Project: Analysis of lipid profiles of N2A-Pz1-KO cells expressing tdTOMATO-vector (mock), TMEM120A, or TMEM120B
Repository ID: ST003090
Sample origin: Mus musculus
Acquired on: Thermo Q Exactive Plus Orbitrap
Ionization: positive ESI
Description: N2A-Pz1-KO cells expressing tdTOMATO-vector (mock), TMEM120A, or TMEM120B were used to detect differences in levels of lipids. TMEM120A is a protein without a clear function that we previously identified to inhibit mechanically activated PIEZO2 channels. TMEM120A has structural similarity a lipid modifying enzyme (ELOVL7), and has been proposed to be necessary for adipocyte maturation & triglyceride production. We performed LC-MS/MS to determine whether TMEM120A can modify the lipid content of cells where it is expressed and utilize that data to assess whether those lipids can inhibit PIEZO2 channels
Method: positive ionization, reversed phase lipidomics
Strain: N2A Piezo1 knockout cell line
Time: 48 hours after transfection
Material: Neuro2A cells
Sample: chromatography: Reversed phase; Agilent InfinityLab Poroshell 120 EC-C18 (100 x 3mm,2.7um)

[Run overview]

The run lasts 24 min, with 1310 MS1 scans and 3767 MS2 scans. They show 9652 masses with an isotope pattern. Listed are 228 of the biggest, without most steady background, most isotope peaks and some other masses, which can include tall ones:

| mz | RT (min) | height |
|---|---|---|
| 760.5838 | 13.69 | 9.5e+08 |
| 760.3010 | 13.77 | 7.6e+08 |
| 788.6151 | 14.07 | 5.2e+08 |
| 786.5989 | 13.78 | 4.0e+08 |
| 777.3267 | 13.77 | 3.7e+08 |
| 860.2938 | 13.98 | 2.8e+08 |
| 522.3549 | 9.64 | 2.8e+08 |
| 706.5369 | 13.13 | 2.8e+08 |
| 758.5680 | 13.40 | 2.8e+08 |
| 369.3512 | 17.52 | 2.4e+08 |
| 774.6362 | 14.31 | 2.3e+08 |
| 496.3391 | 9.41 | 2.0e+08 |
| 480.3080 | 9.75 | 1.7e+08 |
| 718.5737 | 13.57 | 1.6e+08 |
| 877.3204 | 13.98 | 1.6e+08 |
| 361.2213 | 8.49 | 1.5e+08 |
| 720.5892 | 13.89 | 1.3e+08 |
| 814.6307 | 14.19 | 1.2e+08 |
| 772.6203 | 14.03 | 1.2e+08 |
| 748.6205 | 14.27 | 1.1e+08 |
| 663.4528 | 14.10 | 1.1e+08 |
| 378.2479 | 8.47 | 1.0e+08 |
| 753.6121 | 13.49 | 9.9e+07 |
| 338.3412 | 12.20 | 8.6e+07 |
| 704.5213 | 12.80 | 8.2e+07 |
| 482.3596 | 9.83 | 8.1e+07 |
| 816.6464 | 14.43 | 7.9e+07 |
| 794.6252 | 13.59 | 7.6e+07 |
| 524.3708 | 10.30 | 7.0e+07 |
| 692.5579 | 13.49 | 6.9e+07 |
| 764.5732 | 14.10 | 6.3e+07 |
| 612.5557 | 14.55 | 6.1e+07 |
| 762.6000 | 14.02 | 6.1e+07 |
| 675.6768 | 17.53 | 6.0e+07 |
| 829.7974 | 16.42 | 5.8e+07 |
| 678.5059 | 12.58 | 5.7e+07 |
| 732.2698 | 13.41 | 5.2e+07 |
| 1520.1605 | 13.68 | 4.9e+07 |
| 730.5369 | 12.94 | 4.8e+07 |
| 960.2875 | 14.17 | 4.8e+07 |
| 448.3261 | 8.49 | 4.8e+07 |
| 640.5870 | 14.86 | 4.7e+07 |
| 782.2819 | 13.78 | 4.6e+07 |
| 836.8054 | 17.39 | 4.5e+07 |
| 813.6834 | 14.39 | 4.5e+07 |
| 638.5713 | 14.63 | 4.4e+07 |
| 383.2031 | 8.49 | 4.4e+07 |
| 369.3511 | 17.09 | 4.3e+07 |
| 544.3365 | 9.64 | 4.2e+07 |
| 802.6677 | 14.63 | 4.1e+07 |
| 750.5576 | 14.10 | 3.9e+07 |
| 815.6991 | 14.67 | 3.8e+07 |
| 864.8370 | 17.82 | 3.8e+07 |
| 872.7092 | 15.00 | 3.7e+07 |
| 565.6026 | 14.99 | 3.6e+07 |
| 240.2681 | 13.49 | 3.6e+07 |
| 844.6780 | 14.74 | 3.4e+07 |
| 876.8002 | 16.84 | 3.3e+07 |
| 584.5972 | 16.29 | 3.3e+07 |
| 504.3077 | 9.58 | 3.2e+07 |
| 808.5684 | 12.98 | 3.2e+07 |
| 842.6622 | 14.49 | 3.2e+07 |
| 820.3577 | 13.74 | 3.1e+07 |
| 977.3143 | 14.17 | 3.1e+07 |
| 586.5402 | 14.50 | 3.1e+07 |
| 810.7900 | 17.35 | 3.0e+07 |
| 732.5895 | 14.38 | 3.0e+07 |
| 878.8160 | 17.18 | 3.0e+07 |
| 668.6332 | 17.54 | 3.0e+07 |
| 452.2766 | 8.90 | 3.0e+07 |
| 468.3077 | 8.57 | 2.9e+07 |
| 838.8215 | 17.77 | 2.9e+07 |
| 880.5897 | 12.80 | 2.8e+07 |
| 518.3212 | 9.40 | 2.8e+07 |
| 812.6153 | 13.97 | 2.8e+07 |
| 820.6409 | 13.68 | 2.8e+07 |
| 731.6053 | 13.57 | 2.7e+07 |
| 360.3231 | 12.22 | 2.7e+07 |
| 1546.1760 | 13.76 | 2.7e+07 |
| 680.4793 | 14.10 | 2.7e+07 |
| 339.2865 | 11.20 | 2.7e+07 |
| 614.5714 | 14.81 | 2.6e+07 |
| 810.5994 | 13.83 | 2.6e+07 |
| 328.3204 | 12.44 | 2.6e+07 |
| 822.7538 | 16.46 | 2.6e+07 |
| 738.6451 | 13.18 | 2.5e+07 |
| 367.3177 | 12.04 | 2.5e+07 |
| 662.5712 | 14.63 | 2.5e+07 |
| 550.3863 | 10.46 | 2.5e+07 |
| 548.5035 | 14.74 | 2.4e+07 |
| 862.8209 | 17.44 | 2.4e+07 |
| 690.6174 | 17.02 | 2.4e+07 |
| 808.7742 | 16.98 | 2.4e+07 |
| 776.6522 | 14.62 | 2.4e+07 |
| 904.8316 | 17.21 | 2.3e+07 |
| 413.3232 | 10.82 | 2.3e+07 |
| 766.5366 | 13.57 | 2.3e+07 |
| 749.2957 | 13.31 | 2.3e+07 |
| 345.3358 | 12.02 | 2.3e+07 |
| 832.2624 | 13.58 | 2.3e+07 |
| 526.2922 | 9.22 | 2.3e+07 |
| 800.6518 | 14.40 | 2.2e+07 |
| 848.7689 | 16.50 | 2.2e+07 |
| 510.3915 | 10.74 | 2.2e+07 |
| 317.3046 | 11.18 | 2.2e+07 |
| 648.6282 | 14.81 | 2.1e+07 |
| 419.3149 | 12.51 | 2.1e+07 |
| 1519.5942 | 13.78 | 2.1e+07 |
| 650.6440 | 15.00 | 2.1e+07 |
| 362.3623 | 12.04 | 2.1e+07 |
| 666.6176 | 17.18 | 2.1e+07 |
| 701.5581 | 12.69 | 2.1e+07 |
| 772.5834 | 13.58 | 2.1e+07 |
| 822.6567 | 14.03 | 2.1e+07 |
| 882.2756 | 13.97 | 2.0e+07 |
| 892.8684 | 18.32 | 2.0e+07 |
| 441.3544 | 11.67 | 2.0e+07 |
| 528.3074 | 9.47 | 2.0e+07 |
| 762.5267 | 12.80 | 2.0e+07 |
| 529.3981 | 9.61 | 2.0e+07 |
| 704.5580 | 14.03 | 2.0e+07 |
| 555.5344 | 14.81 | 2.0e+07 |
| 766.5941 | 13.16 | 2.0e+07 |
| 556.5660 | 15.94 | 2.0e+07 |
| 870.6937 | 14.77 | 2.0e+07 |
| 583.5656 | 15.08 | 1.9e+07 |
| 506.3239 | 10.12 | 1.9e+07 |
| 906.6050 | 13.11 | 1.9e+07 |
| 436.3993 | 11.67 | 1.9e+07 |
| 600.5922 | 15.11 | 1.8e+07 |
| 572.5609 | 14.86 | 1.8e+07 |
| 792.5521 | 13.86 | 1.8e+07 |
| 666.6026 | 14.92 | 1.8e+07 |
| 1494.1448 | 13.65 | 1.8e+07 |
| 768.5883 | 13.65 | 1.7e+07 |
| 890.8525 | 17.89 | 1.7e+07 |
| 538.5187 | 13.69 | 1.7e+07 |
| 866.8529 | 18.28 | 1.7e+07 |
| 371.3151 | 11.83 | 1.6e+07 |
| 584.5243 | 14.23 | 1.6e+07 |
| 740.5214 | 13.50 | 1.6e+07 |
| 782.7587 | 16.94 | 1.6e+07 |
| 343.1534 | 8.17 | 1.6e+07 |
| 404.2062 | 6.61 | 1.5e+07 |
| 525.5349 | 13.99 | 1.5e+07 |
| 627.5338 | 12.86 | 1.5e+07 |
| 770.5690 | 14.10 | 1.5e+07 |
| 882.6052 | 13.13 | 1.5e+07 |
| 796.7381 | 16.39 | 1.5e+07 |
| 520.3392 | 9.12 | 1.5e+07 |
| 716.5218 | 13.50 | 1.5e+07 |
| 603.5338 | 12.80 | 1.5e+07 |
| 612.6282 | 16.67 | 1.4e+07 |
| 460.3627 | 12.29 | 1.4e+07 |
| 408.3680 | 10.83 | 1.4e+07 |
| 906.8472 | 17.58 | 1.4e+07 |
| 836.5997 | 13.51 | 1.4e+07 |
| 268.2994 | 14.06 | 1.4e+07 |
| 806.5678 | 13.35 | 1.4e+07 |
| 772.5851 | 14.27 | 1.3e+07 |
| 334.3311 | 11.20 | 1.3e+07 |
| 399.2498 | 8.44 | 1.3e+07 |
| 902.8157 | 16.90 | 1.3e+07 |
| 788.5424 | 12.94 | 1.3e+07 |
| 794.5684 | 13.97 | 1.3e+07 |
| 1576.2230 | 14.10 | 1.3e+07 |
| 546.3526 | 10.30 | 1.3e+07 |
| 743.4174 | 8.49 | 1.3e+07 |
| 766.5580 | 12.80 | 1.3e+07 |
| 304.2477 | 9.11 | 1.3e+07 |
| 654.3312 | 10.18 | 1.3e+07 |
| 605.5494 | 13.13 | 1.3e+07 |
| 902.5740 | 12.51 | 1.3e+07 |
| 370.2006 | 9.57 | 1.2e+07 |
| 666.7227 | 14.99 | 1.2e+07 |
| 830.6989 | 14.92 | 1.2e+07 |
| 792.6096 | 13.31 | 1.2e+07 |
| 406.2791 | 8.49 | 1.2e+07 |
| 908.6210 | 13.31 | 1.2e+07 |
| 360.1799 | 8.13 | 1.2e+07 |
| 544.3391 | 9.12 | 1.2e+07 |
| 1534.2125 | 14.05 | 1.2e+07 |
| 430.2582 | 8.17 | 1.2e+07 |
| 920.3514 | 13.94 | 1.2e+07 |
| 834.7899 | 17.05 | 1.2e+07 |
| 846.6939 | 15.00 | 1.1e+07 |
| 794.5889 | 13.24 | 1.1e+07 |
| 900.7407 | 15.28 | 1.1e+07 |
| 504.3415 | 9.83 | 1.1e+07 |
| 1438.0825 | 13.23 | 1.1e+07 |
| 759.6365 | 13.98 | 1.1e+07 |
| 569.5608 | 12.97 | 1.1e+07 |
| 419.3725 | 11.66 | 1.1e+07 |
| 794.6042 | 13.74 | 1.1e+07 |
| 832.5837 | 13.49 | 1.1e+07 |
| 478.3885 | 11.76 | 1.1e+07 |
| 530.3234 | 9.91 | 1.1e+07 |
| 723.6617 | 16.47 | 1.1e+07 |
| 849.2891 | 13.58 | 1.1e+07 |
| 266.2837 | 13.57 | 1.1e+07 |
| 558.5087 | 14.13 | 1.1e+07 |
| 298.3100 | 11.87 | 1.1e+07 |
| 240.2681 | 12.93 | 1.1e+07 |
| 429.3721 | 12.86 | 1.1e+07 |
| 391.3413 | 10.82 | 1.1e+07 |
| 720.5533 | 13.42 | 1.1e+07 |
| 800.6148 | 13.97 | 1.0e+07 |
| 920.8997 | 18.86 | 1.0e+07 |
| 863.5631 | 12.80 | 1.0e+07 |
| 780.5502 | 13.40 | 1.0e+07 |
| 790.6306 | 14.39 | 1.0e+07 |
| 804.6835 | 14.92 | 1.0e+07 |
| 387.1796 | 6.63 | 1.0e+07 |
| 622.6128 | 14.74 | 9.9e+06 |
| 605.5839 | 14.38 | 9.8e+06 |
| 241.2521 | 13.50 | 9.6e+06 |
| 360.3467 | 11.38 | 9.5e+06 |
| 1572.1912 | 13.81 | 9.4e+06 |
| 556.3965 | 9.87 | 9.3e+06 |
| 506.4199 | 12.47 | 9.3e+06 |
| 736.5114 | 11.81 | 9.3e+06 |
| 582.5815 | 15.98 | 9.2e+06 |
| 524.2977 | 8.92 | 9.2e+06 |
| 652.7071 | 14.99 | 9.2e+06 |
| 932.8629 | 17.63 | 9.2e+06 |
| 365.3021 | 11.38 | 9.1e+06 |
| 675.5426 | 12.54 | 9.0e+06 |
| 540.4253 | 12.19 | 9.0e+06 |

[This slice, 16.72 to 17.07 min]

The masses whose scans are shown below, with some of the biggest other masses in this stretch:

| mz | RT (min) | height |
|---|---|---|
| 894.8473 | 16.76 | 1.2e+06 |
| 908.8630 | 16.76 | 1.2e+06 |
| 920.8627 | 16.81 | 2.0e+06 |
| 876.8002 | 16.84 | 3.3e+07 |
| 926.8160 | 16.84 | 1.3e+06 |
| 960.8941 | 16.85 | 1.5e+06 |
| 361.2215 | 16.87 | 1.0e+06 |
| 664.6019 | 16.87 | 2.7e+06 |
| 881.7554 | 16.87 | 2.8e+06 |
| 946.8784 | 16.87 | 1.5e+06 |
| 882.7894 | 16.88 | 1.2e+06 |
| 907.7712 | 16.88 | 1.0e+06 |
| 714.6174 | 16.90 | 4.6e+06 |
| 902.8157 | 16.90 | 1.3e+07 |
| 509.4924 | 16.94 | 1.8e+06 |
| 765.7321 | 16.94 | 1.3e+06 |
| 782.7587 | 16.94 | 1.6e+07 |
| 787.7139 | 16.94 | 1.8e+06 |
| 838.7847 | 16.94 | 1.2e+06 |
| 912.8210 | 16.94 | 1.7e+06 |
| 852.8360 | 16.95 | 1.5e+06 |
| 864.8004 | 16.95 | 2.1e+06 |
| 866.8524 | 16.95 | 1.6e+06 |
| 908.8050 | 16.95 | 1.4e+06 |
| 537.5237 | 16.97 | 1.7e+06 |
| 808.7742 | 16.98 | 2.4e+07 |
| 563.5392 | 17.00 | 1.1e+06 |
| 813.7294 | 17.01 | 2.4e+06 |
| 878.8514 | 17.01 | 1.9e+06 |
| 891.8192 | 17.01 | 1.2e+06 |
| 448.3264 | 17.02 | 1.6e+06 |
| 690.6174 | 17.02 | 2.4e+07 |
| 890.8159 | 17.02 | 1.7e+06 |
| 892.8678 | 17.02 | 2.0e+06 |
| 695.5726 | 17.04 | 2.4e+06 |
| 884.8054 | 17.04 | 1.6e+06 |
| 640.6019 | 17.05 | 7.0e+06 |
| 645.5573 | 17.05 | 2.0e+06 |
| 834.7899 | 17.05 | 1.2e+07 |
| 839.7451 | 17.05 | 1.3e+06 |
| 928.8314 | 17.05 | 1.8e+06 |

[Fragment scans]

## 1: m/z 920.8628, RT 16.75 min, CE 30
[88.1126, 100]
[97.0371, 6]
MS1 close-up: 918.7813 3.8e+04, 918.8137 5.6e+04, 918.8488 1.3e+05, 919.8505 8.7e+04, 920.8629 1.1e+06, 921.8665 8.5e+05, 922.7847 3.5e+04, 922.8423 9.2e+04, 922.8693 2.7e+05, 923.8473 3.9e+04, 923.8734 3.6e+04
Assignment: The ion is C58H114NO6+. Likely class: Glycerolipids.

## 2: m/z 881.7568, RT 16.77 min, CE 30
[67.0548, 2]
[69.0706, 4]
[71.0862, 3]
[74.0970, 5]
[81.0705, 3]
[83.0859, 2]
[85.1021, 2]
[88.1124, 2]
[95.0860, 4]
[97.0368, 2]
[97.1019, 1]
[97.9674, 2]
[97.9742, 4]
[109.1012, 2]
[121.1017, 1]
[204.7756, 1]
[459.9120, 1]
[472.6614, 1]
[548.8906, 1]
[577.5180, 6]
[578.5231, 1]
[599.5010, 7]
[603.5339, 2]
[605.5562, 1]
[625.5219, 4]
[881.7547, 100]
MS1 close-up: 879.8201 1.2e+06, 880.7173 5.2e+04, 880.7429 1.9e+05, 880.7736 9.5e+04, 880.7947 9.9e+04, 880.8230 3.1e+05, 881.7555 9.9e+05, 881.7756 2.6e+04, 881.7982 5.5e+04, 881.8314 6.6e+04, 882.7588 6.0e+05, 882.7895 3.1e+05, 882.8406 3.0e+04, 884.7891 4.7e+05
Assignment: Ion formula probably C55H102NaO6+.
Fragment ions: 881.7547 = C55H102NaO6+ (precursor) | 603.5339 = C37H72NaO4+ | 599.5010 = C37H68NaO4+ | 577.5180 = C35H70NaO4+ | 121.1017 = C9H13+ | 109.1012 = C8H13+ | 97.1019 = C7H13+ | 95.0860 = C7H11+ | 85.1021 = C6H13+ | 83.0859 = C6H11+ | 81.0705 = C6H9+ | 71.0862 = C5H11+ | 69.0706 = C5H9+ | 67.0548 = C5H7+

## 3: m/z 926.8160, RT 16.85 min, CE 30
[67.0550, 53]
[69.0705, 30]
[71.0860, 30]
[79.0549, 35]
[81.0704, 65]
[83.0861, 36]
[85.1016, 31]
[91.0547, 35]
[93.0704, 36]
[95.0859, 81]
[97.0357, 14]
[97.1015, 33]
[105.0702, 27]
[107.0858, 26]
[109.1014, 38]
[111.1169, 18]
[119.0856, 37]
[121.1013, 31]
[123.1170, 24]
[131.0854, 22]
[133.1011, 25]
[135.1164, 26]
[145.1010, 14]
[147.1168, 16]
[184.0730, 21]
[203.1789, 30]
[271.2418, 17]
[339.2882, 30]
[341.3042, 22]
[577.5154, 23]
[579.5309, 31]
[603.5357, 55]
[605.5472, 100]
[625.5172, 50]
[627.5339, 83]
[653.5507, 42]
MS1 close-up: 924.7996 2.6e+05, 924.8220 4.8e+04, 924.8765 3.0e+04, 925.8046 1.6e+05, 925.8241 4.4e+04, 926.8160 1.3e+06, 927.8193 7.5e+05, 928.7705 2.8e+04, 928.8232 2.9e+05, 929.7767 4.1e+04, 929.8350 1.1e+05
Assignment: The ion is C59H108NO6+. Likely class: Glycerolipids.
Fragment ions: 653.5507 = C43H73O4+ | 603.5357 = C39H71O4+ | 147.1168 = C11H15+ | 145.1010 = C11H13+ | 135.1164 = C10H15+ | 133.1011 = C10H13+ | 131.0854 = C10H11+ | 123.1170 = C9H15+ | 121.1013 = C9H13+ | 119.0856 = C9H11+ | 111.1169 = C8H15+ | 109.1014 = C8H13+ | 107.0858 = C8H11+ | 105.0702 = C8H9+ | 97.1015 = C7H13+ | 95.0859 = C7H11+ | 93.0704 = C7H9+ | 91.0547 = C7H7+ | 85.1016 = C6H13+ | 83.0861 = C6H11+ | 81.0704 = C6H9+ | 79.0549 = C6H7+ | 71.0860 = C5H11+ | 69.0705 = C5H9+ | 67.0550 = C5H7+

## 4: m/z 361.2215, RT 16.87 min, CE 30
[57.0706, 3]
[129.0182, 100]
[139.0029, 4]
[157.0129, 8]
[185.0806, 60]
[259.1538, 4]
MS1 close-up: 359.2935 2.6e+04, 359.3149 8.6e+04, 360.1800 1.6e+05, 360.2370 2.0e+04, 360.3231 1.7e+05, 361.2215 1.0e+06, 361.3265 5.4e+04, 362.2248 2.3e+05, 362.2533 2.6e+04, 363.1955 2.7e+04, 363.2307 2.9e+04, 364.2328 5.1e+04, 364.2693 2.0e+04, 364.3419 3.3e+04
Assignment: Putatively Tributyl citrate (C18H32O7, [M+H]+): CCCCOC(=O)CC(O)(CC(=O)OCCCC)C(=O)OCCCC. Class: Organic acids and derivatives > Carboxylic acids and derivatives.
Fragment ions: 185.0806 = C9H13O4+ | 157.0129 = C6H5O5+ | 129.0182 = C5H5O4+ | 57.0706 = C4H9+

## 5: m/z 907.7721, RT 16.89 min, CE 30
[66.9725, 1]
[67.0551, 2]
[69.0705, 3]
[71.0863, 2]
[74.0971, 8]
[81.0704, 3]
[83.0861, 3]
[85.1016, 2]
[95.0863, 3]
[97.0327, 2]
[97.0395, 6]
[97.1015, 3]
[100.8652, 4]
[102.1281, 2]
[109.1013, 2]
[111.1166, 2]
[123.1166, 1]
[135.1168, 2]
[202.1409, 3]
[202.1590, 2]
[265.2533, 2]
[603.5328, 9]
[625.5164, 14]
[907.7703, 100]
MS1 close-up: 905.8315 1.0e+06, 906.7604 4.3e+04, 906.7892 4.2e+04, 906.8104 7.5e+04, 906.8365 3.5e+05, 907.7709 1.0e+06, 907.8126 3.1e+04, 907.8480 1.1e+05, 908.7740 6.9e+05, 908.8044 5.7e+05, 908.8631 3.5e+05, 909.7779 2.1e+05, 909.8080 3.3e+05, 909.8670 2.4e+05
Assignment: Ion formula probably C57H104NaO6+.

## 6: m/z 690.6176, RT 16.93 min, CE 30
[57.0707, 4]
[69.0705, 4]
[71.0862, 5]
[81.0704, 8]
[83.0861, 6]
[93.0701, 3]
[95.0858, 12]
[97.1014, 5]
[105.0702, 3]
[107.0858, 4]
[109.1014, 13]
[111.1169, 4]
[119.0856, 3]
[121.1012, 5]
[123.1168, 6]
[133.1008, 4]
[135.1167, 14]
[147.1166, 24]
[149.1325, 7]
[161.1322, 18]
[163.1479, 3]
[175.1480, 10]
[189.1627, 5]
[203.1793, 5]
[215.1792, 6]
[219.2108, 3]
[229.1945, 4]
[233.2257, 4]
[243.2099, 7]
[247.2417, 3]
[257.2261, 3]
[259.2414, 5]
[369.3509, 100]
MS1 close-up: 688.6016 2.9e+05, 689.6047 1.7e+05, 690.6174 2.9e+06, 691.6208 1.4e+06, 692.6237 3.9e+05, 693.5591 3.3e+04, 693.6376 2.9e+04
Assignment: Lipid: CE 20:4 (C47H76O2, [M+NH4]+). Double-bond position and branching are not determined.
Fragment ions: 215.1792 = C16H23+ | 203.1793 = C15H23+ | 175.1480 = C13H19+ | 161.1322 = C12H17+ | 149.1325 = C11H17+ | 147.1166 = C11H15+ | 135.1167 = C10H15+ | 133.1008 = C10H13+ | 123.1168 = C9H15+ | 121.1012 = C9H13+ | 109.1014 = C8H13+ | 107.0858 = C8H11+ | 97.1014 = C7H13+ | 95.0858 = C7H11+ | 83.0861 = C6H11+ | 81.0704 = C6H9+ | 71.0862 = C5H11+ | 57.0707 = C4H9+

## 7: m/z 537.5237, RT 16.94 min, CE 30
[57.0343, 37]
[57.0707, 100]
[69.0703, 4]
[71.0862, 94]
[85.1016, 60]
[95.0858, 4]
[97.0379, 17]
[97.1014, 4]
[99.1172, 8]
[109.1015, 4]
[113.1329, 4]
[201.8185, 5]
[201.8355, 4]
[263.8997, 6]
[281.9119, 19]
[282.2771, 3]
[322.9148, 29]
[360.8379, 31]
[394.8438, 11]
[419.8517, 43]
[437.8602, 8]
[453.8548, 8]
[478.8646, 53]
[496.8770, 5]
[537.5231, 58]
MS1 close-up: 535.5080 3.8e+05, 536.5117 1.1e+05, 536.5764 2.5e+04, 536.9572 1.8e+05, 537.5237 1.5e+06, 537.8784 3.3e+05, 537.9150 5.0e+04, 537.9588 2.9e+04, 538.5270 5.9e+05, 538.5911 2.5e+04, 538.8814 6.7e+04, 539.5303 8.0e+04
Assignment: Small ions: 99.1172 C7H15+, 85.1016 C6H13+, 71.0862 C5H11+. No confident formula. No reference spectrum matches.

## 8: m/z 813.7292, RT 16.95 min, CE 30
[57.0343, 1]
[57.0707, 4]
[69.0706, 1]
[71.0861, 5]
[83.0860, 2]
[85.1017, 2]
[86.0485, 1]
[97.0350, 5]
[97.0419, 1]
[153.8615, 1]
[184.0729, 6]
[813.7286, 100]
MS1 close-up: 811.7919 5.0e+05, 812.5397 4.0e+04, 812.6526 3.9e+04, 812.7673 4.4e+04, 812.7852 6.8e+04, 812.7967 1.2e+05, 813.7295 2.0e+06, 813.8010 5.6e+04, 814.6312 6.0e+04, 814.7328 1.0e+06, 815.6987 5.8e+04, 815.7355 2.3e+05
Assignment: Small ions: 85.1017 C6H13+, 83.0860 C6H11+, 71.0861 C5H11+. No confident formula. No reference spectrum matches.

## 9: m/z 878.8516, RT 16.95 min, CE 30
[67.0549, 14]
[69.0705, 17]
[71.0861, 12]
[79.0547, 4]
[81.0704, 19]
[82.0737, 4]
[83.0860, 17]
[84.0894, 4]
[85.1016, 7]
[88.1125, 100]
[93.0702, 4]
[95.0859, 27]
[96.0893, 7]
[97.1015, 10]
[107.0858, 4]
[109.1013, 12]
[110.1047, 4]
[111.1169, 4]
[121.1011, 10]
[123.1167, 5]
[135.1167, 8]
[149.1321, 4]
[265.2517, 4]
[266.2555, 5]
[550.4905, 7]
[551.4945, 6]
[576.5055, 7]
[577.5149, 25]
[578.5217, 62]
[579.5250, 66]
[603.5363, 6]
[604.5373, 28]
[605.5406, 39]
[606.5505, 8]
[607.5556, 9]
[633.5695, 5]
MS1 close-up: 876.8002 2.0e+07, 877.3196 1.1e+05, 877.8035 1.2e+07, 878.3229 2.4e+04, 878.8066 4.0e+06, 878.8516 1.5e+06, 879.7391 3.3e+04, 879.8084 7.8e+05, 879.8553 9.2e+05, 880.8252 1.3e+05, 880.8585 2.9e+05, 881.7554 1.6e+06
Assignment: Small ions: 121.1011 C9H13+, 109.1013 C8H13+, 97.1015 C7H13+, 95.0859 C7H11+, 88.1125 C5H14N+, 85.1016 C6H13+, 83.0860 C6H11+, 81.0704 C6H9+, 71.0861 C5H11+, 69.0705 C5H9+, 67.0549 C5H7+. No confident formula. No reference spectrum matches. The spectrum may be mixed.

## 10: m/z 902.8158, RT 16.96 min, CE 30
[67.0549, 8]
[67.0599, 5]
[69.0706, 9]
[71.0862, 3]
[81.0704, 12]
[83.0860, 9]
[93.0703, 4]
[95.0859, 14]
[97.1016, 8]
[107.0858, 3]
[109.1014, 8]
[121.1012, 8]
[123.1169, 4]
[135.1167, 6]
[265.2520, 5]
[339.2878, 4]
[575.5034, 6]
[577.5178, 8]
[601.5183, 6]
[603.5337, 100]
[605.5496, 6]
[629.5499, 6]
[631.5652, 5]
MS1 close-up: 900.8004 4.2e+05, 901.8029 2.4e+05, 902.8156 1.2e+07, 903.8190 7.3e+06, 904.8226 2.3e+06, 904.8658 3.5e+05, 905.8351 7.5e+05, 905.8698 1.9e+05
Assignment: Level 3: TG 54:3 | C57H104O6 | [M+NH4]+.
Fragment ions: 575.5034 = C37H67O4+ | 135.1167 = C10H15+ | 123.1169 = C9H15+ | 121.1012 = C9H13+ | 109.1014 = C8H13+ | 97.1016 = C7H13+ | 95.0859 = C7H11+ | 93.0703 = C7H9+ | 83.0860 = C6H11+ | 81.0704 = C6H9+ | 69.0706 = C5H9+ | 67.0549 = C5H7+

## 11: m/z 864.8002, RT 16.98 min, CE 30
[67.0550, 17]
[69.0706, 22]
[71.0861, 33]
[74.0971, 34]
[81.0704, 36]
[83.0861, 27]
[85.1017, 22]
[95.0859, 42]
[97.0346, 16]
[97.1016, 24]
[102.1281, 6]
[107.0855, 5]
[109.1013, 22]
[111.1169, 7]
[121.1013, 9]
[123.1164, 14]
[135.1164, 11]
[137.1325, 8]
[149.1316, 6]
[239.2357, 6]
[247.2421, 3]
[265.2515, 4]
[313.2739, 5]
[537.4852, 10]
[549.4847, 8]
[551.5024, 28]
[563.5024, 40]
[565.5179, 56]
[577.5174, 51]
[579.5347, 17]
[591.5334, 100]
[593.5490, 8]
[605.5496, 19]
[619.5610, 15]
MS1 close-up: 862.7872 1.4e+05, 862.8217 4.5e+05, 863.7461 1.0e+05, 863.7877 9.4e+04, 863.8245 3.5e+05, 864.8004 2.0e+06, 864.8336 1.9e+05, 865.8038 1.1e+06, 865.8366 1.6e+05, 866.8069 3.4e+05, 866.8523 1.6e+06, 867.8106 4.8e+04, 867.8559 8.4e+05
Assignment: The ion is C54H106NO6+.

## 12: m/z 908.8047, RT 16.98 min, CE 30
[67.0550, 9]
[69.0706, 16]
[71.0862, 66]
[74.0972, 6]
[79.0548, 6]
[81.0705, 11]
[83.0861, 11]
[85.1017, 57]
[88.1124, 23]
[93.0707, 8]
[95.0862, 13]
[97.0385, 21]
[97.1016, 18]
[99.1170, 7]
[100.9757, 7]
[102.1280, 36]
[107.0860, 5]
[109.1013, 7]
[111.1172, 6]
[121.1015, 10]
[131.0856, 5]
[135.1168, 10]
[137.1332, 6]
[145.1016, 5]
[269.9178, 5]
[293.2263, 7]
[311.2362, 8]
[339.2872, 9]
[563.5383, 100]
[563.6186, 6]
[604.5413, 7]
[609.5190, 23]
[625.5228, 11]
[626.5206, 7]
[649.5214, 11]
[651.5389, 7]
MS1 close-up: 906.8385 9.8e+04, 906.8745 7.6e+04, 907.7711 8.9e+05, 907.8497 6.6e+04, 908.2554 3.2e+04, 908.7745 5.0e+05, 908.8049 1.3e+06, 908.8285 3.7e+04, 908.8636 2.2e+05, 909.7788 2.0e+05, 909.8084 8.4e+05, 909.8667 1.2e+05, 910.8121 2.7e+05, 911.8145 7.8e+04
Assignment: The ion is C59H106NO5+. Likely class: Glycerolipids.
Fragment ions: 293.2263 = C22H29+ | 145.1016 = C11H13+ | 137.1332 = C10H17+ | 135.1168 = C10H15+ | 131.0856 = C10H11+ | 121.1015 = C9H13+ | 111.1172 = C8H15+ | 109.1013 = C8H13+ | 107.0860 = C8H11+ | 99.1170 = C7H15+ | 97.1016 = C7H13+ | 95.0862 = C7H11+ | 93.0707 = C7H9+ | 85.1017 = C6H13+ | 83.0861 = C6H11+ | 81.0705 = C6H9+ | 79.0548 = C6H7+ | 71.0862 = C5H11+ | 69.0706 = C5H9+ | 67.0550 = C5H7+

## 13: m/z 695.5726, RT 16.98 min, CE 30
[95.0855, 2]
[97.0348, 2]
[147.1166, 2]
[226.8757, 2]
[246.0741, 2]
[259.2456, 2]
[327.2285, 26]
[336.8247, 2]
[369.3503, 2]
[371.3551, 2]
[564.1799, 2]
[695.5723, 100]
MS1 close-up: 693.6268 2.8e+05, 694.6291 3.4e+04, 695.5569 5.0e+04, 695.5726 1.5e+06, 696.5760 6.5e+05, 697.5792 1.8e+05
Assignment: Elutes with scan 6, and the two masses fit one molecule, C47H76O2, as [M+NH4]+ there and [M+Na]+ here. The ion is then C47H76NaO2+.

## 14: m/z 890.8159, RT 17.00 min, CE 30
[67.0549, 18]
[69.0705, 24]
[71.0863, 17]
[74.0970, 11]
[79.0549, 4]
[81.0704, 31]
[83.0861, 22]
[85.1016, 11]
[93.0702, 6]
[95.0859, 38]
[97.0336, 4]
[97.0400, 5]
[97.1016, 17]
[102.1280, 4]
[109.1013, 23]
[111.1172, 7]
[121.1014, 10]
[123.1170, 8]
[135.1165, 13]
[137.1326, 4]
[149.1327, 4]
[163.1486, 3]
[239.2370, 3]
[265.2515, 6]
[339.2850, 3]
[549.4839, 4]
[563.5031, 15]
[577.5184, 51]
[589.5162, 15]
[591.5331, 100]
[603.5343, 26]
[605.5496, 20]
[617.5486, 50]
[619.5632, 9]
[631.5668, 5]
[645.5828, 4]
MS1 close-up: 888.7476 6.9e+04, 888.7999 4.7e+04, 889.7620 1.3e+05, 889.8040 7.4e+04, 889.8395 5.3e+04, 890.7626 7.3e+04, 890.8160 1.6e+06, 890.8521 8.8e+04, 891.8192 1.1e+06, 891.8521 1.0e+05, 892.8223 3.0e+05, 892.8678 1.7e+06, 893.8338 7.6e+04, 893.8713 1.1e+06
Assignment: The ion is C56H108NO6+.

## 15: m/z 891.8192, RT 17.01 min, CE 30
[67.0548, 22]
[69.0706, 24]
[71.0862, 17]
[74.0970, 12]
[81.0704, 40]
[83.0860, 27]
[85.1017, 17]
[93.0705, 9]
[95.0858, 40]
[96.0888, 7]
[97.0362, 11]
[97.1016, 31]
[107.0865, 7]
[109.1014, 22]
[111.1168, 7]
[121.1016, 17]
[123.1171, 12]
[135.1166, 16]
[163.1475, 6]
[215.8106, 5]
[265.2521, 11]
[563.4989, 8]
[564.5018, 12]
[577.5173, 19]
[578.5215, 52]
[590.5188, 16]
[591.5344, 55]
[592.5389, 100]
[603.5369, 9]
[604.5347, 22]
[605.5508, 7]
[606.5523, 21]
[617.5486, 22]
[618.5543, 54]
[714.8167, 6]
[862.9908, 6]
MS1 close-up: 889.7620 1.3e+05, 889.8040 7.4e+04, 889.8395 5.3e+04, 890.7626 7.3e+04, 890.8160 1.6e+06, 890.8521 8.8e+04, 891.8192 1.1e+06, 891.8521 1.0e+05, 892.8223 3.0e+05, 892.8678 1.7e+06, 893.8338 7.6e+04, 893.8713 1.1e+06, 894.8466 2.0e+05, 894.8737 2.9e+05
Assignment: The ion is C56H108NO6+. What was isolated is the M+1 isotope of that ion.

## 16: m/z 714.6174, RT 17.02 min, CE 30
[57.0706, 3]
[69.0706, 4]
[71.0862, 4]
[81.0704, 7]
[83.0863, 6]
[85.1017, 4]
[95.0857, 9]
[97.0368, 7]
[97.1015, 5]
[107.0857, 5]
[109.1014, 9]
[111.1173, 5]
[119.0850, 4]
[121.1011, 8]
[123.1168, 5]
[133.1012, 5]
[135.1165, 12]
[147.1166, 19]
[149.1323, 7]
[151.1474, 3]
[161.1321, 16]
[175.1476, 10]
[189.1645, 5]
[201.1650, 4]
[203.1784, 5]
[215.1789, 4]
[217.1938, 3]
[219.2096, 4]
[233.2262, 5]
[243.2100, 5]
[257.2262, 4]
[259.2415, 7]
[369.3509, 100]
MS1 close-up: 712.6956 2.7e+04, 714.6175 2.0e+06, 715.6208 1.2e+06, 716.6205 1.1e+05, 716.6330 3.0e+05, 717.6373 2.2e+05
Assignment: cholesteryl ester; CE 22:6; C49H76O2; [M+NH4]+.
Fragment ions: 257.2262 = C19H29+ | 233.2262 = C17H29+ | 189.1645 = C14H21+ | 175.1476 = C13H19+ | 161.1321 = C12H17+ | 149.1323 = C11H17+ | 147.1166 = C11H15+ | 135.1165 = C10H15+ | 133.1012 = C10H13+ | 123.1168 = C9H15+ | 121.1011 = C9H13+ | 119.0850 = C9H11+ | 111.1173 = C8H15+ | 109.1014 = C8H13+ | 107.0857 = C8H11+ | 97.1015 = C7H13+ | 95.0857 = C7H11+ | 83.0863 = C6H11+ | 81.0704 = C6H9+ | 71.0862 = C5H11+

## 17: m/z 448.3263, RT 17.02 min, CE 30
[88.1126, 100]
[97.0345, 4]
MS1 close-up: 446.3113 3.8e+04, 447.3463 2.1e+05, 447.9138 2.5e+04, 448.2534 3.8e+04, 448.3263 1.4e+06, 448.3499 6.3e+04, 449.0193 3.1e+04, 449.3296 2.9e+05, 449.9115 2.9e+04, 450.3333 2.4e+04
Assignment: Small ions: 88.1126 C5H14N+. Tentative formulas, best first: C23H46NO7+, score 0.76. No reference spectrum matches.

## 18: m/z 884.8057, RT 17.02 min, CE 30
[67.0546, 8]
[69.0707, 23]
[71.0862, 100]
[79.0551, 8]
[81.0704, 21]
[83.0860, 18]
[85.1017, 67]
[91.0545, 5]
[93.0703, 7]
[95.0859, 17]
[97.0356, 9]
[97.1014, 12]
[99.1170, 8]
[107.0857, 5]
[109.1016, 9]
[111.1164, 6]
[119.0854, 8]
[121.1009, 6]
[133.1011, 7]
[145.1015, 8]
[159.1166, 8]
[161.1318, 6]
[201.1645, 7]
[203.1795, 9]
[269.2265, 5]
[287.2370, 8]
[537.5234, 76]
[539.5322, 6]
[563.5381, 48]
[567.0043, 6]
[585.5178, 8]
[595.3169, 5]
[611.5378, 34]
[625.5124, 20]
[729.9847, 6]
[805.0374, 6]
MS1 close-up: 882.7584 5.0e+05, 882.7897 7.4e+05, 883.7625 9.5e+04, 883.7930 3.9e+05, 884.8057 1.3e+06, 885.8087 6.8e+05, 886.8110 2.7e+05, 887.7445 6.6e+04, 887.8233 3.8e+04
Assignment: Ion formula probably C57H106NO5+.
Fragment ions: 287.2370 = C20H31O+ | 269.2265 = C20H29+ | 203.1795 = C15H23+ | 201.1645 = C15H21+ | 159.1166 = C12H15+ | 145.1015 = C11H13+ | 133.1011 = C10H13+ | 121.1009 = C9H13+ | 119.0854 = C9H11+ | 111.1164 = C8H15+ | 109.1016 = C8H13+ | 107.0857 = C8H11+ | 99.1170 = C7H15+ | 97.1014 = C7H13+ | 95.0859 = C7H11+ | 93.0703 = C7H9+ | 91.0545 = C7H7+ | 85.1017 = C6H13+ | 83.0860 = C6H11+ | 81.0704 = C6H9+ | 79.0551 = C6H7+ | 71.0862 = C5H11+ | 69.0707 = C5H9+ | 67.0546 = C5H7+

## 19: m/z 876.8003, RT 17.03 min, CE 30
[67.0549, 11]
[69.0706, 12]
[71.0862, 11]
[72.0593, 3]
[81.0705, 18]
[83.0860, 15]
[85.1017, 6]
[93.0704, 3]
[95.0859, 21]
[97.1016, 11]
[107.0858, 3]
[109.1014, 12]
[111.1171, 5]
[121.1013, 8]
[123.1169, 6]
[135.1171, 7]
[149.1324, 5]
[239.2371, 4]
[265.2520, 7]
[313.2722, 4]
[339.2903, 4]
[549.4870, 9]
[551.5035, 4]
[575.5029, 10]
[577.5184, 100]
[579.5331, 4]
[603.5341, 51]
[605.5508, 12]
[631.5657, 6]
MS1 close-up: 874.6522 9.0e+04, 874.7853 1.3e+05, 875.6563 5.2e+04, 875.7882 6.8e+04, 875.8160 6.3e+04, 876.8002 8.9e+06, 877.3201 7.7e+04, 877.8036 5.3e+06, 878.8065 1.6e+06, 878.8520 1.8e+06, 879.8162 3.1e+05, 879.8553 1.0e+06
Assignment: [M+NH4]+ of TG 52:2, C55H102O6 (rule-based lipid annotation).
Fragment ions: 605.5508 = C39H73O4+ | 149.1324 = C11H17+ | 135.1171 = C10H15+ | 123.1169 = C9H15+ | 121.1013 = C9H13+ | 111.1171 = C8H15+ | 109.1014 = C8H13+ | 97.1016 = C7H13+ | 95.0859 = C7H11+ | 85.1017 = C6H13+ | 83.0860 = C6H11+ | 81.0705 = C6H9+ | 71.0862 = C5H11+ | 69.0706 = C5H9+ | 67.0549 = C5H7+

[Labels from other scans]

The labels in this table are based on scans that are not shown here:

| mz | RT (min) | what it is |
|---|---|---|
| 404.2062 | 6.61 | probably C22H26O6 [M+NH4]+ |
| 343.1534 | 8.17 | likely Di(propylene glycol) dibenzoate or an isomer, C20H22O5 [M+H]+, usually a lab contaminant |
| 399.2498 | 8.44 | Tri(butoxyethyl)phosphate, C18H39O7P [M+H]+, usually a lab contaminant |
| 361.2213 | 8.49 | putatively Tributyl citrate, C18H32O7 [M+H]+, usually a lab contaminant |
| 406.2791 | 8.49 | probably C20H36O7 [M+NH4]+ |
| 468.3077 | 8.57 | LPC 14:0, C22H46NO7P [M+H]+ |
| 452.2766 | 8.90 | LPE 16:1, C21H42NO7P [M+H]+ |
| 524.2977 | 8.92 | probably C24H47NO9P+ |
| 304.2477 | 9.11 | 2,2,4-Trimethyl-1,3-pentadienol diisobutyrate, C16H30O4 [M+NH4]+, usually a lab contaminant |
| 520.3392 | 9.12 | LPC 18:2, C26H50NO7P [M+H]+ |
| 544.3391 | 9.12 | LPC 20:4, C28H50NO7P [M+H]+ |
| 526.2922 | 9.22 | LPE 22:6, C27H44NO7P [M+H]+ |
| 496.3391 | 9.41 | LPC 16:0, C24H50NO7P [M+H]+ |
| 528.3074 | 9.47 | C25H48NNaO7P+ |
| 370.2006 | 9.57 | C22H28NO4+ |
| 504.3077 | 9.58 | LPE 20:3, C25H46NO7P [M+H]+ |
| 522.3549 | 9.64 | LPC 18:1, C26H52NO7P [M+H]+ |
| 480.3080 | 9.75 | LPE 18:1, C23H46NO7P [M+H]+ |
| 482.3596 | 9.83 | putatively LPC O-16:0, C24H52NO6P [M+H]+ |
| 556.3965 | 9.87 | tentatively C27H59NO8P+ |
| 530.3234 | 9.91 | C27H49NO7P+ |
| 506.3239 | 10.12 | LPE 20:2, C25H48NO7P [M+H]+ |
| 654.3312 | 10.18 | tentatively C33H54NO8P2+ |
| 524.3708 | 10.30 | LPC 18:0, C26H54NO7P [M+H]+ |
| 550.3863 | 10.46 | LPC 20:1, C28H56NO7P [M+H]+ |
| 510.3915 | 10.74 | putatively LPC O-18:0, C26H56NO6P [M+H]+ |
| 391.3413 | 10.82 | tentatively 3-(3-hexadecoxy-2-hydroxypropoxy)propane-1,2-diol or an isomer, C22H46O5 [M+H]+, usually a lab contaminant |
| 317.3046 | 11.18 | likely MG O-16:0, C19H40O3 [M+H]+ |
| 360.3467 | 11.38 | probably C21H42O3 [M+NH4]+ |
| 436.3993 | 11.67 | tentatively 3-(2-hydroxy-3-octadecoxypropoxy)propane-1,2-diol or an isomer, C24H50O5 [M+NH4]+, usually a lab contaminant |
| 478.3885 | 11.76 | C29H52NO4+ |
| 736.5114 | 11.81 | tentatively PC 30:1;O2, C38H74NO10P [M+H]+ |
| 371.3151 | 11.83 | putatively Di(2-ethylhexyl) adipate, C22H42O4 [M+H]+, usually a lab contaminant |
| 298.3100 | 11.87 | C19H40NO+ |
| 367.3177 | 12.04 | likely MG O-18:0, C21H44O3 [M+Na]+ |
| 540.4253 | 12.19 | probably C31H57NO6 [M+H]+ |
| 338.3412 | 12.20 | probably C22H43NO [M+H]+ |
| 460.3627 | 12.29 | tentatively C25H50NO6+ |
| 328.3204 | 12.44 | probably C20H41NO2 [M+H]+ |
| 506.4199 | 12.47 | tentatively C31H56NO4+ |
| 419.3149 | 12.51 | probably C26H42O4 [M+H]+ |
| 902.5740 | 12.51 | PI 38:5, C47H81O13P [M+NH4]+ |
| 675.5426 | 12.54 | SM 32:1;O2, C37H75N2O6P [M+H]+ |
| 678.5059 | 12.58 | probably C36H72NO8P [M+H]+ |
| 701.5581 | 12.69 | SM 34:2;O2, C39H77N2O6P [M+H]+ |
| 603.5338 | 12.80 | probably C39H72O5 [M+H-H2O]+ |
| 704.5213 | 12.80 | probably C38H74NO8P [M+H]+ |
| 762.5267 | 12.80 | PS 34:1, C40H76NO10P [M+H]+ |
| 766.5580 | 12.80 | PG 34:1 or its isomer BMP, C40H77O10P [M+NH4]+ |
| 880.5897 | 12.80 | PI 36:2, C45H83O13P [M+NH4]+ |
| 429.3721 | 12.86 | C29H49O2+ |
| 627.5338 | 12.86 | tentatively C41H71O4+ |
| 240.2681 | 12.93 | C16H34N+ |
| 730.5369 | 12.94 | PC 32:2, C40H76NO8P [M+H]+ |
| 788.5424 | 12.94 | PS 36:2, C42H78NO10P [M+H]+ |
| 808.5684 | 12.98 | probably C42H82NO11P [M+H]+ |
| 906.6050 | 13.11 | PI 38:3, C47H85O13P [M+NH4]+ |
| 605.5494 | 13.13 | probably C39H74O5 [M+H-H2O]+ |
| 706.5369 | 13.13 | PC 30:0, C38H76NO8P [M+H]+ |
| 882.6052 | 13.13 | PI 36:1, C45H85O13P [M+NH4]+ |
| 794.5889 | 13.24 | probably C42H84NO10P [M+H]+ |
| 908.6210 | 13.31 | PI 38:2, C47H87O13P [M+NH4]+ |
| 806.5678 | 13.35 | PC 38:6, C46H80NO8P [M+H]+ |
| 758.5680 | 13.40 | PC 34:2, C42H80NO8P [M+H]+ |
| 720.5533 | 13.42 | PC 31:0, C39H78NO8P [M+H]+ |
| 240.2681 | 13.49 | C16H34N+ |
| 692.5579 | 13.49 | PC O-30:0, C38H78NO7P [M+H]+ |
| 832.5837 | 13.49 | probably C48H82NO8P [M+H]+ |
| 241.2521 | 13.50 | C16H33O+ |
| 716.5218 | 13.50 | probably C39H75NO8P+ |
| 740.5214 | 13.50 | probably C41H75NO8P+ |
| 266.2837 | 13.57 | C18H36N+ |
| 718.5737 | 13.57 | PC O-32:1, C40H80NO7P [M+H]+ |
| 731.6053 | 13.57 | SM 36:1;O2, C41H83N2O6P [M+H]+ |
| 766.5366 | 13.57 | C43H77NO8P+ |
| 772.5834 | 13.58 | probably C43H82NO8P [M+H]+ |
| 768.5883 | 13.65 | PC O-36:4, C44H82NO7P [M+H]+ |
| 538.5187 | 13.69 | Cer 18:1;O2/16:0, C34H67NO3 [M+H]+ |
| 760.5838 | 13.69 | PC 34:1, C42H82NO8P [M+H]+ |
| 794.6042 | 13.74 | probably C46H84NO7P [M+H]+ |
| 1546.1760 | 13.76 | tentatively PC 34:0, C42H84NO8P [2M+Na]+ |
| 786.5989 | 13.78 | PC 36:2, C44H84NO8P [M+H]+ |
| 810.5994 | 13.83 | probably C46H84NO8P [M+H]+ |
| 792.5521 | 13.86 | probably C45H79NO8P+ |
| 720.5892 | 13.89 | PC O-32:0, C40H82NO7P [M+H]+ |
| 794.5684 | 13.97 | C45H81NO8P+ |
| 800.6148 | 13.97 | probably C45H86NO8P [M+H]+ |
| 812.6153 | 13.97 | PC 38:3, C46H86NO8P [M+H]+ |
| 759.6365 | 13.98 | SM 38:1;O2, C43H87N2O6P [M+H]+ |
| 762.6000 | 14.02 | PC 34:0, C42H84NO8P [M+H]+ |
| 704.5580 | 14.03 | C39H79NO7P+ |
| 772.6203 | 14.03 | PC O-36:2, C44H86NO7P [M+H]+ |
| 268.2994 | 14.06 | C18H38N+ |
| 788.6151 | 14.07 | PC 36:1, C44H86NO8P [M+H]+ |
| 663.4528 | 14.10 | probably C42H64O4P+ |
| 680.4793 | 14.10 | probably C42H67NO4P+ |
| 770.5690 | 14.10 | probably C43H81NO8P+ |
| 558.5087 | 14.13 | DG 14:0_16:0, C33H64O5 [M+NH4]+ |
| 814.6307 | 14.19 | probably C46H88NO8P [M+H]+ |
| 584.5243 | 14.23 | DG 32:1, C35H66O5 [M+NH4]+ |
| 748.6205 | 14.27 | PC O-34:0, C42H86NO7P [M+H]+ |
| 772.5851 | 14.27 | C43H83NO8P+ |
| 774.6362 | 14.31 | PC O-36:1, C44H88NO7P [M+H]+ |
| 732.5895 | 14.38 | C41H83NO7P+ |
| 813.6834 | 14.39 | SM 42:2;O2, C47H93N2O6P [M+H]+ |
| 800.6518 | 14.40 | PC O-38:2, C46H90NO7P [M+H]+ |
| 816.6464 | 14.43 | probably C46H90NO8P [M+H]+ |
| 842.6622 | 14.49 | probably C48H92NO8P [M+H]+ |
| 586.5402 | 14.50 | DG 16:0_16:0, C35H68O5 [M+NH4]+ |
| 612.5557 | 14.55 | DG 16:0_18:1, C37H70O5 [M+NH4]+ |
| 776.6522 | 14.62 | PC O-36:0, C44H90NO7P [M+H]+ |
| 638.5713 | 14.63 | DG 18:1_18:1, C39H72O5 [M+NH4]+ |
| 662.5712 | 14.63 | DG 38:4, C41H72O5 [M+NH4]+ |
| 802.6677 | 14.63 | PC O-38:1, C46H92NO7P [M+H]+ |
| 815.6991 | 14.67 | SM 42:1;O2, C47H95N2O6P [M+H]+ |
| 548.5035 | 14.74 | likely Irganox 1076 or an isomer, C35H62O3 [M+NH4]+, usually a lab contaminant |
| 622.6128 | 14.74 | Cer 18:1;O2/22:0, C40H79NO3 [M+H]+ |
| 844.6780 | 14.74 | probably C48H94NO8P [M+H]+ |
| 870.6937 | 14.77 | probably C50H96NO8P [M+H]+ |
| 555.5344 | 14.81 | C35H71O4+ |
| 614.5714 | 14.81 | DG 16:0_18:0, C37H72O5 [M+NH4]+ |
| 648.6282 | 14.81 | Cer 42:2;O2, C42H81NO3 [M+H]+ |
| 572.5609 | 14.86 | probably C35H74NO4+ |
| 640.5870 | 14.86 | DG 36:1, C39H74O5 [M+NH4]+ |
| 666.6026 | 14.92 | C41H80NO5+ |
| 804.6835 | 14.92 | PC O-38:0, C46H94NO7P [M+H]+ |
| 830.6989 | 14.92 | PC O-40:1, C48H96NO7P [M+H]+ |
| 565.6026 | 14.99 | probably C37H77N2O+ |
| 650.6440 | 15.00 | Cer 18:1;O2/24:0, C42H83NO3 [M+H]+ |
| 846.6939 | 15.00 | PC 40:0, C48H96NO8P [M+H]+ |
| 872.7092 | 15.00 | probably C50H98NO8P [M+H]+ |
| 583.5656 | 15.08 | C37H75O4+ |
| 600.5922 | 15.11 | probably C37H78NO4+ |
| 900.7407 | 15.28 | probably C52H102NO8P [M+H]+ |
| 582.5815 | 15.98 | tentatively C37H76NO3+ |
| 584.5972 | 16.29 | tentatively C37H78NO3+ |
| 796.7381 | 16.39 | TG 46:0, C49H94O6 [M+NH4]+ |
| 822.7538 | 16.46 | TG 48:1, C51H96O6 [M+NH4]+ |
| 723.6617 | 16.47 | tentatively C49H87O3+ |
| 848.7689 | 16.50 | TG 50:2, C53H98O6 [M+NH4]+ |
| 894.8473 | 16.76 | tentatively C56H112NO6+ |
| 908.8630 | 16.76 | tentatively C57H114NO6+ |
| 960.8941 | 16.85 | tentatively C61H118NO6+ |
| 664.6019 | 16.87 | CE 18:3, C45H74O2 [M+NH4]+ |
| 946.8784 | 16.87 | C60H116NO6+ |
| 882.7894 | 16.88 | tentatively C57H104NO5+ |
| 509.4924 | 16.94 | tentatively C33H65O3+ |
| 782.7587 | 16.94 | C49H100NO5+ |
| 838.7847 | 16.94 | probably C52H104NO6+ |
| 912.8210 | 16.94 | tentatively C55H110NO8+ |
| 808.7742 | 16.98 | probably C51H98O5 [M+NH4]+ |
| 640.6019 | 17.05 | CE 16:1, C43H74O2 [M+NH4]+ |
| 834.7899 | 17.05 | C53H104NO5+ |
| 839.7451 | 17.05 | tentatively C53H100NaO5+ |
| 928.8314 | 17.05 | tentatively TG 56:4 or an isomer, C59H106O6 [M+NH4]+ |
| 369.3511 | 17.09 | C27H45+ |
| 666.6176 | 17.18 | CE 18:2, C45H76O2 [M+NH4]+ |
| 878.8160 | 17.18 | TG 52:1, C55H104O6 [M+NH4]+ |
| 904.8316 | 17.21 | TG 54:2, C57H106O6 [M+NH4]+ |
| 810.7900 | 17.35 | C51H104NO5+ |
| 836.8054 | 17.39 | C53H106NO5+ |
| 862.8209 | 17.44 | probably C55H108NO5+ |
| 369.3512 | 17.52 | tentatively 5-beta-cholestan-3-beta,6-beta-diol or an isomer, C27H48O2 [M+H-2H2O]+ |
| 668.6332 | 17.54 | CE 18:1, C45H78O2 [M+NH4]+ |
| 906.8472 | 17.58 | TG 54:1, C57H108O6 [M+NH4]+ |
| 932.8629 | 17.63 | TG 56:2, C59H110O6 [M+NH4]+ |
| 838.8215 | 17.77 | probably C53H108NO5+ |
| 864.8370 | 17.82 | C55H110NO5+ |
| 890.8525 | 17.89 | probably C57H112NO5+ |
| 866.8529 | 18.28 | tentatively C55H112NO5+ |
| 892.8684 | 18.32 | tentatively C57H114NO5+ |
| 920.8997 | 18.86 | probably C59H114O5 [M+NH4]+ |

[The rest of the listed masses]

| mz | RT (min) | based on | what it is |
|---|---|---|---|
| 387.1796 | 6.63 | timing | probably [M+H]+ of the molecule that gives 404.2062 (C22H26O6) |
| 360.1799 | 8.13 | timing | probably [M+NH4]+ of the molecule that gives 343.1534 (likely Di(propylene glycol) dibenzoate or an isomer), usually a lab contaminant |
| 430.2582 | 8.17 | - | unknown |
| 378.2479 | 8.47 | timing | probably [M+NH4]+ of the molecule that gives 361.2213 (putatively Tributyl citrate), usually a lab contaminant |
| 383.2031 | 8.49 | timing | probably [M+Na]+ of the molecule that gives 361.2213 (putatively Tributyl citrate), usually a lab contaminant |
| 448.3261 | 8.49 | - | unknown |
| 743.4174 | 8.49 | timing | probably [2M+Na]+ of the molecule that gives 361.2213 (putatively Tributyl citrate), usually a lab contaminant |
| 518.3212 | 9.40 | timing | probably [M+Na]+ of the molecule that gives 496.3391 (LPC 16:0) |
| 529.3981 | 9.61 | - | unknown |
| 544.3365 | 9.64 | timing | probably [M+Na]+ of the molecule that gives 522.3549 (LPC 18:1) |
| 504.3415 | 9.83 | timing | probably [M+Na]+ of the molecule that gives 482.3596 (putatively LPC O-16:0) |
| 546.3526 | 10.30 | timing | probably [M+Na]+ of the molecule that gives 524.3708 (LPC 18:0) |
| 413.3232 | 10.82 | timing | probably [M+Na]+ of the molecule that gives 391.3413 (C22H46O5), usually a lab contaminant |
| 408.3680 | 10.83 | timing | probably [M+NH4]+ of the molecule that gives 391.3413 (C22H46O5), usually a lab contaminant |
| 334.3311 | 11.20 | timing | probably [M+NH4]+ of the molecule that gives 317.3046 (likely MG O-16:0) |
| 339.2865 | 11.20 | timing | probably [M+Na]+ of the molecule that gives 317.3046 (likely MG O-16:0) |
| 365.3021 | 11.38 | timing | probably [M+Na]+ of the molecule that gives 360.3467 (C21H42O3) |
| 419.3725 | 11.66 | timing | probably [M+H]+ of the molecule that gives 436.3993 (C24H50O5), usually a lab contaminant |
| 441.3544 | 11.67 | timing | probably [M+Na]+ of the molecule that gives 436.3993 (C24H50O5), usually a lab contaminant |
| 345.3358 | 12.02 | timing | probably [M+H]+ of the molecule that gives 367.3177 (likely MG O-18:0) |
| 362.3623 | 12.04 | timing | probably [M+NH4]+ of the molecule that gives 367.3177 (likely MG O-18:0) |
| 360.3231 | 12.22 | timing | probably [M+Na]+ of the molecule that gives 338.3412 (C22H43NO) |
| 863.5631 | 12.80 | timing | probably [M+H]+ of the molecule that gives 880.5897 (PI 36:2) |
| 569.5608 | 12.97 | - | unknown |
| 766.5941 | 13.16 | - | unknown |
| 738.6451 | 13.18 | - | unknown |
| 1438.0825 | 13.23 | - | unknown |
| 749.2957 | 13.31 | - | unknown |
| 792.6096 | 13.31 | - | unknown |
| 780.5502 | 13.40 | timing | probably [M+Na]+ of the molecule that gives 758.5680 (PC 34:2) |
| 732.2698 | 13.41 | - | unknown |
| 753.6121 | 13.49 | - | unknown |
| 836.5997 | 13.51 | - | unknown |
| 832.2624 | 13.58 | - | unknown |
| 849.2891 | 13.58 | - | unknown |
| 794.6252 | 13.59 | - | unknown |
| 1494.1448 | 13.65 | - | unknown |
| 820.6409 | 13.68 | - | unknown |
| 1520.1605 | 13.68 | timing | probably [2M+H]+ of the molecule that gives 760.5838 (PC 34:1) |
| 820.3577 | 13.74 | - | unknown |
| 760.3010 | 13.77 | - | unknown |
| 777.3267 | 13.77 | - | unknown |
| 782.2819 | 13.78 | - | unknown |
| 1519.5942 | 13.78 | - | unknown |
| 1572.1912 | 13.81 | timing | probably [2M+H]+ of the molecule that gives 786.5989 (PC 36:2) |
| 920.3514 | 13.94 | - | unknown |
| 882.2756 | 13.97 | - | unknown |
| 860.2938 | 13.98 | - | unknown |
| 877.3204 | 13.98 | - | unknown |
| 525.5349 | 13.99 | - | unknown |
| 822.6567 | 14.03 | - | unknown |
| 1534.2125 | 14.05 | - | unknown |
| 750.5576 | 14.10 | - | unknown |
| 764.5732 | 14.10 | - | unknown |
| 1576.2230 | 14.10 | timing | probably [2M+H]+ of the molecule that gives 788.6151 (PC 36:1) |
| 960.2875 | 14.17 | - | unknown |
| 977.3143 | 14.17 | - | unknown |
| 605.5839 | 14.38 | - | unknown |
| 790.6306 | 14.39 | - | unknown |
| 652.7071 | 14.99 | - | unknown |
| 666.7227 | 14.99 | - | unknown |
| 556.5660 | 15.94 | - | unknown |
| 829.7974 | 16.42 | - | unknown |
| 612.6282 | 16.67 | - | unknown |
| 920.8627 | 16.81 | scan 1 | C58H114NO6+ |
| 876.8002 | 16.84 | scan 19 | TG 52:2, C55H102O6 [M+NH4]+ |
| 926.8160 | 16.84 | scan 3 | C59H108NO6+ |
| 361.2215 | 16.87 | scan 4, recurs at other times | putatively Tributyl citrate, C18H32O7 [M+H]+, usually a lab contaminant (perhaps background, or a peak's tail) |
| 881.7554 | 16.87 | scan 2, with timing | probably [M+Na]+ of the molecule that gives 876.8002 (TG 52:2) |
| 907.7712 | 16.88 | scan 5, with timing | probably [M+Na]+ of the molecule that gives 902.8157 (TG 54:3) |
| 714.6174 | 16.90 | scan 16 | CE 22:6, C49H76O2 [M+NH4]+ |
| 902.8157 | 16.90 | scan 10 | TG 54:3, C57H104O6 [M+NH4]+ |
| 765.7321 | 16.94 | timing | probably [M+H]+ of the molecule that gives 782.7587 (C49H96O5) |
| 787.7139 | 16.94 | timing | probably [M+Na]+ of the molecule that gives 782.7587 (C49H96O5) |
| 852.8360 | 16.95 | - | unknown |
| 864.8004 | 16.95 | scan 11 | probably C54H106NO6+ |
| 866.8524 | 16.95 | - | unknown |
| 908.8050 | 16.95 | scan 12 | C59H106NO5+ |
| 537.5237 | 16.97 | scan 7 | unknown |
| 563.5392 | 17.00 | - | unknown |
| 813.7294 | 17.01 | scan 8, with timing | probably [M+Na]+ of the molecule that gives 808.7742 (C51H98O5) |
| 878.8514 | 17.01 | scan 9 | unknown |
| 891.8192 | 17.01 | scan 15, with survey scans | probably an isotope peak of 890.8159 |
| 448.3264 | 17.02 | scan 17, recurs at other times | unknown (perhaps background, or a peak's tail) |
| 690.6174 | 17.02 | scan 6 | CE 20:4, C47H76O2 [M+NH4]+ |
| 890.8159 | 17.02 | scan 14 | probably C56H108NO6+ |
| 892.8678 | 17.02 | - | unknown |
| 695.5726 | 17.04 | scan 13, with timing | probably [M+Na]+ of the molecule that gives 690.6174 (CE 20:4) |
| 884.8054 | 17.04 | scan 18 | tentatively C57H106NO5+ |
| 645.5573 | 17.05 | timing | probably [M+Na]+ of the molecule that gives 640.6019 (CE 16:1) |
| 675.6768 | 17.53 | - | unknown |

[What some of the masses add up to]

- At 6.61 min, 2 masses probably come from one molecule, C22H26O6: 404.2062 [M+NH4]+ and 387.1796 [M+H]+.
- At 8.17 min, 2 masses probably come from one molecule, likely Di(propylene glycol) dibenzoate or an isomer (C20H22O5), usually a lab contaminant: 343.1534 [M+H]+ and 360.1799 [M+NH4]+.
- At 8.49 min, 4 masses probably come from one molecule, putatively Tributyl citrate (C18H32O7), usually a lab contaminant: 361.2213 [M+H]+, 383.2031 [M+Na]+, 378.2479 [M+NH4]+ and 743.4174 [2M+Na]+.
- At 9.41 min, 2 masses probably come from one molecule, LPC 16:0 (C24H50NO7P): 496.3391 [M+H]+ and 518.3212 [M+Na]+.
- At 9.64 min, 2 masses probably come from one molecule, LPC 18:1 (C26H52NO7P): 522.3549 [M+H]+ and 544.3365 [M+Na]+.
- At 9.83 min, 2 masses probably come from one molecule, putatively LPC O-16:0 (C24H52NO6P): 482.3596 [M+H]+ and 504.3415 [M+Na]+.
- At 10.30 min, 2 masses probably come from one molecule, LPC 18:0 (C26H54NO7P): 524.3708 [M+H]+ and 546.3526 [M+Na]+.
- At 10.82 min, 3 masses probably come from one molecule, tentatively 3-(3-hexadecoxy-2-hydroxypropoxy)propane-1,2-diol or an isomer (C22H46O5), usually a lab contaminant: 391.3413 [M+H]+, 413.3232 [M+Na]+ and 408.3680 [M+NH4]+.
- At 11.18 min, 3 masses probably come from one molecule, likely MG O-16:0 (C19H40O3): 317.3046 [M+H]+, 339.2865 [M+Na]+ and 334.3311 [M+NH4]+.
- At 11.38 min, 2 masses probably come from one molecule, C21H42O3: 360.3467 [M+NH4]+ and 365.3021 [M+Na]+.
- At 11.67 min, 3 masses probably come from one molecule, tentatively 3-(2-hydroxy-3-octadecoxypropoxy)propane-1,2-diol or an isomer (C24H50O5), usually a lab contaminant: 436.3993 [M+NH4]+, 419.3725 [M+H]+ and 441.3544 [M+Na]+.
- At 12.04 min, 3 masses probably come from one molecule, likely MG O-18:0 (C21H44O3): 367.3177 [M+Na]+, 345.3358 [M+H]+ and 362.3623 [M+NH4]+.
- At 12.20 min, 2 masses probably come from one molecule, C22H43NO: 338.3412 [M+H]+ and 360.3231 [M+Na]+.
- At 12.80 min, 2 masses probably come from one molecule, PI 36:2 (C45H83O13P): 880.5897 [M+NH4]+ and 863.5631 [M+H]+.
- At 13.40 min, 2 masses probably come from one molecule, PC 34:2 (C42H80NO8P): 758.5680 [M+H]+ and 780.5502 [M+Na]+.
- At 13.69 min, 2 masses probably come from one molecule, PC 34:1 (C42H82NO8P): 760.5838 [M+H]+ and 1520.1605 [2M+H]+.
- At 13.78 min, 2 masses probably come from one molecule, PC 36:2 (C44H84NO8P): 786.5989 [M+H]+ and 1572.1912 [2M+H]+.
- At 14.07 min, 2 masses probably come from one molecule, PC 36:1 (C44H86NO8P): 788.6151 [M+H]+ and 1576.2230 [2M+H]+.
- At 16.84 min, 2 masses probably come from one molecule, TG 52:2 (C55H102O6): 876.8002 [M+NH4]+ and 881.7554 [M+Na]+.
- At 16.90 min, 2 masses probably come from one molecule, TG 54:3 (C57H104O6): 902.8157 [M+NH4]+ and 907.7712 [M+Na]+.
- At 16.94 min, 3 masses probably come from one molecule, C49H96O5: 782.7587 [M+NH4]+, 765.7321 [M+H]+ and 787.7139 [M+Na]+.
- At 16.98 min, 2 masses probably come from one molecule, C51H98O5: 808.7742 [M+NH4]+ and 813.7294 [M+Na]+.
- At 17.02 min, 2 masses probably come from one molecule, CE 20:4 (C47H76O2): 690.6174 [M+NH4]+ and 695.5726 [M+Na]+.
- At 17.05 min, 2 masses probably come from one molecule, CE 16:1 (C43H74O2): 640.6019 [M+NH4]+ and 645.5573 [M+Na]+.